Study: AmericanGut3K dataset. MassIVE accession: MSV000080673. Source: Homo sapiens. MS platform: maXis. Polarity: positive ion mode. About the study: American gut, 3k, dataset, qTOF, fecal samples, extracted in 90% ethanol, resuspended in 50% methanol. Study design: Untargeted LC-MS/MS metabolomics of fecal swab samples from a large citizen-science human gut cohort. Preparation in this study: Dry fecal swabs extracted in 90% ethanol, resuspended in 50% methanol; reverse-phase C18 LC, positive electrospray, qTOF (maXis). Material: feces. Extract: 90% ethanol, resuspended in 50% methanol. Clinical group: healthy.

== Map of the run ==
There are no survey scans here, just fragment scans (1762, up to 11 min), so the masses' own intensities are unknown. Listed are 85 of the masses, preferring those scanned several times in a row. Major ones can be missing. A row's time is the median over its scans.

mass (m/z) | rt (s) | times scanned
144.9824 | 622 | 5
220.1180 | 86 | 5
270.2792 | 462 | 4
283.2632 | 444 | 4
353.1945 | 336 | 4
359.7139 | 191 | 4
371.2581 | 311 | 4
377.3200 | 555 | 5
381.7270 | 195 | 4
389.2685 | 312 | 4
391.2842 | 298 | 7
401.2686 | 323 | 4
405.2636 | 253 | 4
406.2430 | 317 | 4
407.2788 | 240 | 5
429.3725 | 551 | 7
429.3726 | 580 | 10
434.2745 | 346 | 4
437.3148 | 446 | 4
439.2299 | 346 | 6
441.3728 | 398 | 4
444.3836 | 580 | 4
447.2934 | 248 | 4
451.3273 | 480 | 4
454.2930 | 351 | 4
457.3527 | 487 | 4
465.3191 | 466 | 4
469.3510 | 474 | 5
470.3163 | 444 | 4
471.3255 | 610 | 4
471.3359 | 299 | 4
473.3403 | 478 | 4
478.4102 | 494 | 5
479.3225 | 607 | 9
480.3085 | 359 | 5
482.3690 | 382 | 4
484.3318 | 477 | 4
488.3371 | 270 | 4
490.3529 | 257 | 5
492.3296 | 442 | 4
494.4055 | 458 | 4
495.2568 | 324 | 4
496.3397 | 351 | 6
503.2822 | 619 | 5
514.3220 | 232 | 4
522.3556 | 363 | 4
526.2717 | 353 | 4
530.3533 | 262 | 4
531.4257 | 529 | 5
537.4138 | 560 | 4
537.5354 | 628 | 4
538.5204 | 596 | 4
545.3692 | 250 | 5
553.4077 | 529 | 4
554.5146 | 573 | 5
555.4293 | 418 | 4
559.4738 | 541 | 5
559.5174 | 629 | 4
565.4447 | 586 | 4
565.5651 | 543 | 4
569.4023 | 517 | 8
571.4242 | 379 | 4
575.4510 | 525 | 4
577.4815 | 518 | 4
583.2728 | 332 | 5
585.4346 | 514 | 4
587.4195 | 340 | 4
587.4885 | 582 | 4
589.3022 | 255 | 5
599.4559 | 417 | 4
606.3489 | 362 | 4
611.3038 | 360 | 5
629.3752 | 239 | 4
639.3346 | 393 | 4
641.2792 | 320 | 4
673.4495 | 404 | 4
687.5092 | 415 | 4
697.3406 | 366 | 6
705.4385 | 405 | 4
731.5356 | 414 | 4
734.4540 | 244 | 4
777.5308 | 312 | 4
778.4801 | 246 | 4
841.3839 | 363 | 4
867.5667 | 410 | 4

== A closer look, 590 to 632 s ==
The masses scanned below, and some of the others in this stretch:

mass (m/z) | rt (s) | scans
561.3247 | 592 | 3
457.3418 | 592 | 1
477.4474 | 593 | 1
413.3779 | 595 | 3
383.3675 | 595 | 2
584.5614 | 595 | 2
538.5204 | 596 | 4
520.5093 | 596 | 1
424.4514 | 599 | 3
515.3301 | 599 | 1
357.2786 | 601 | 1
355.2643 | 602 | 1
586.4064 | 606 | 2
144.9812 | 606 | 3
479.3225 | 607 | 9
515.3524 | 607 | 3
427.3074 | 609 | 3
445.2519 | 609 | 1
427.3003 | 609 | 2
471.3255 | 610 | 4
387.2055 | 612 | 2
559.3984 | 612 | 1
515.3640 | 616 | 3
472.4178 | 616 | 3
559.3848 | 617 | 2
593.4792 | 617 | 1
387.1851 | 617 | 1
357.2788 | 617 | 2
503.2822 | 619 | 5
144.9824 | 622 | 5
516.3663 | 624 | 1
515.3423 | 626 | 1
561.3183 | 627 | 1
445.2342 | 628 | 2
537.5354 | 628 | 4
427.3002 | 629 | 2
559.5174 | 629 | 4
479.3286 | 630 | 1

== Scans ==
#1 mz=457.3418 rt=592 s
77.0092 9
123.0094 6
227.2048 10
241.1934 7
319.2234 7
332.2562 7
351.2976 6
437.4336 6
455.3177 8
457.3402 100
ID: Best ion formula, uncertain: C28H45N2O3+. A better scan would help confirm this.

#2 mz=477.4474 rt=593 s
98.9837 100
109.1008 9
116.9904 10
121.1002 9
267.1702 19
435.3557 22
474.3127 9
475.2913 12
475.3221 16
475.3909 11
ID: Small ions: 121.1002 C9H13+, 109.1008 C8H13+.

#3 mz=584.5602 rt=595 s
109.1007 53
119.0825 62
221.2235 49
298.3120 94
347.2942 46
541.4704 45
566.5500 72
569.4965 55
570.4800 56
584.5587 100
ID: Best ion formula, uncertain: C36H74NO4+. Some main peaks are unassigned, so the spectrum may be mixed.

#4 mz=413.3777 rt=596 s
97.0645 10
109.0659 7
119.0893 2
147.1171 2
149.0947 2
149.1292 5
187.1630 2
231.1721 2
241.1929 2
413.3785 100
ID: The ion is C29H49O+.

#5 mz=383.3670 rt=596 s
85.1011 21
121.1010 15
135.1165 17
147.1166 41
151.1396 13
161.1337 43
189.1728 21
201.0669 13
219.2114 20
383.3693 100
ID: Best ion formula, uncertain: C28H47+. Confidence 0.86. Class: Steroids and steroid derivatives.
Peak assignments:
  383.3693 C28H47+ (precursor)
  219.2114 C16H27+
  147.1166 C11H15+
  135.1165 C10H15+
  121.1010 C9H13+
  85.1011 C6H13+
Chance of each structure:
  Campesterol, CC(C)C(C)CCC(C)C1CCC2C3CC=C4CC(O)CCC4(C)C3CCC12C as [M+H-H2O]+ (0.25)
  CC(C)CC=CCC(C)C1CCC2C3CC=C4CCCCC4(C)C3CCC12C as [M+H]+ (0.11)
  CC1=CC2=CCC3C(CCC4(C)C(C(C)CCCC(C)C)CCC34)C2(C)CC1 as [M+H]+ (0.10)
  C=C(CCC(C)C1CCC2C3CCC4=CCCCC4(C)C3CCC12C)C(C)C as [M+H]+ (0.06)
  something else (0.48)

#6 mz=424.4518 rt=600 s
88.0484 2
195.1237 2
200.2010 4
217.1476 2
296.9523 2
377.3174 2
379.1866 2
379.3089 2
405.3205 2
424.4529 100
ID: Best ion formula, uncertain: C28H58NO+.

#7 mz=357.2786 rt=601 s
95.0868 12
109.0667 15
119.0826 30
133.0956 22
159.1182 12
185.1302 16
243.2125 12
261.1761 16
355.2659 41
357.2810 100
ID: No confident match or formula.

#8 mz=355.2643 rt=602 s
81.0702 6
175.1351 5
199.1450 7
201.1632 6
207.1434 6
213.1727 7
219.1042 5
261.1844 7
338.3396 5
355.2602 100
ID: The ion is C24H35O2+. A better scan would help confirm this.

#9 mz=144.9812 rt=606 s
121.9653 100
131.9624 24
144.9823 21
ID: Likely inorganic or metal-containing ion. Confidence 0.80.

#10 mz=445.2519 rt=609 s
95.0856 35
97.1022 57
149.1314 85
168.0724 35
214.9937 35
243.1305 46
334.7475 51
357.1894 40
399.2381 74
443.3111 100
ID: Small ions: 149.1314 C11H17+, 95.0856 C7H11+.

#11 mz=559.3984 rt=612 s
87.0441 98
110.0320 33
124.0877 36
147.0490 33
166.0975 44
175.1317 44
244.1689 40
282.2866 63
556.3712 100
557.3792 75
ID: Small ions: 87.0441 C4H7O2+.

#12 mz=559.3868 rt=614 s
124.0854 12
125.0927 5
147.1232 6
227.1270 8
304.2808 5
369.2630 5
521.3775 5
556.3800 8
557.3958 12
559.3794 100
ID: Small ions: 147.1232 C5H15N4O+.

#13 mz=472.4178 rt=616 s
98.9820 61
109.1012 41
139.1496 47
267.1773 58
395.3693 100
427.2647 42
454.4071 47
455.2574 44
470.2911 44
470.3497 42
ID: Precursor loses H2O to 454.4071. Small ions: 109.1012 C8H13+.

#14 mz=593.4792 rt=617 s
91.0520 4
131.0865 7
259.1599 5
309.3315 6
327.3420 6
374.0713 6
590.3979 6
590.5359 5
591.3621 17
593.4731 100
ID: Best ion formula, uncertain: C36H65O6+. A better scan would help confirm this.

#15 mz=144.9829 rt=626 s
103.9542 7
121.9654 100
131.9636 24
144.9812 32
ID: Likely inorganic or metal-containing ion. Confidence 0.80.

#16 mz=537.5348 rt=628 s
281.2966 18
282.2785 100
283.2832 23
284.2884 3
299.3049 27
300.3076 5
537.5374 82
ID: Ion C34H69N2O2+, likely [M+H]+ of C34H68N2O2; structure open. A better scan would help confirm this. Confidence 0.93.
Peak assignments:
  537.5374 C34H69N2O2+ (precursor)
  299.3049 C18H39N2O+
  282.2785 C18H36NO+
Chance of each structure for C34H68N2O2 [M+H]+:
  N-[2-(hexadecanoylamino)ethyl]hexadecanamide, CCCCCCCCCCCCCCCC(=O)NCCNC(=O)CCCCCCCCCCCCCCC (0.45)
  something else (0.55)

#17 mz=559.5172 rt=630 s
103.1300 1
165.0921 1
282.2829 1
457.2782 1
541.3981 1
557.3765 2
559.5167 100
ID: Elutes with scan 16, and together they fit one molecule, C34H68N2O2, as [M+H]+ there and [M+Na]+ here. The ion is then C34H68N2NaO2+.

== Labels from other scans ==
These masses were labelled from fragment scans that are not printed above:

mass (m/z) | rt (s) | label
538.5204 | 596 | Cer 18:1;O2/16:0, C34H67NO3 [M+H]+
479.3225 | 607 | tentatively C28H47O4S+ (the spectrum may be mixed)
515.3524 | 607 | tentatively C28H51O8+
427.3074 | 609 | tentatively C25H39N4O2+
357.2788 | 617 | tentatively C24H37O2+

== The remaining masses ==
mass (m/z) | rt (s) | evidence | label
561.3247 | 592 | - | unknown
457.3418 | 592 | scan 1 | tentatively C28H45N2O3+
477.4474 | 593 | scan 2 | unknown
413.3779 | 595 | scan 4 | probably C29H49O+
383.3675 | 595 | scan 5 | tentatively C28H47+
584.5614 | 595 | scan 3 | tentatively C36H74NO4+ (the spectrum may be mixed)
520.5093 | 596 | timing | probably [M+H-H2O]+ of the molecule that gives 538.5204 (Cer 18:1;O2/16:0)
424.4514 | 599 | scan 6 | tentatively C28H58NO+
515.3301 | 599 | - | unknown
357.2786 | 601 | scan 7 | unknown
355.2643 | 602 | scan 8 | probably C24H35O2+
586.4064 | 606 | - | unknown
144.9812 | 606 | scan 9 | probably an inorganic or metal-containing ion
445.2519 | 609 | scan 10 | unknown
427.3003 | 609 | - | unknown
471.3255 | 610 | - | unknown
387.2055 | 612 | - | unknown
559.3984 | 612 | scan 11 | unknown
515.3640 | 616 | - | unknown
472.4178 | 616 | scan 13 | unknown
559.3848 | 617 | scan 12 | unknown
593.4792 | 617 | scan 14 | tentatively C36H65O6+
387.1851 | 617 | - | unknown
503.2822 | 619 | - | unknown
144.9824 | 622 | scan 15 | probably an inorganic or metal-containing ion
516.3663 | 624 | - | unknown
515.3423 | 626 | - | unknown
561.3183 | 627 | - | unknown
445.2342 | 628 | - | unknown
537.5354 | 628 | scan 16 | probably C34H68N2O2 [M+H]+
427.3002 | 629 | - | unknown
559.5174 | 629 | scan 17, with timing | probably [M+Na]+ of the molecule that gives 537.5354 (C34H68N2O2)
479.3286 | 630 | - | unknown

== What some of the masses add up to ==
- At 596 s, 2 masses probably come from one molecule, Cer 18:1;O2/16:0 (C34H67NO3): 538.5204 [M+H]+ and 520.5093 [M+H-H2O]+.
- At 628 s, 2 masses probably come from one molecule, C34H68N2O2: 537.5354 [M+H]+ and 559.5174 [M+Na]+.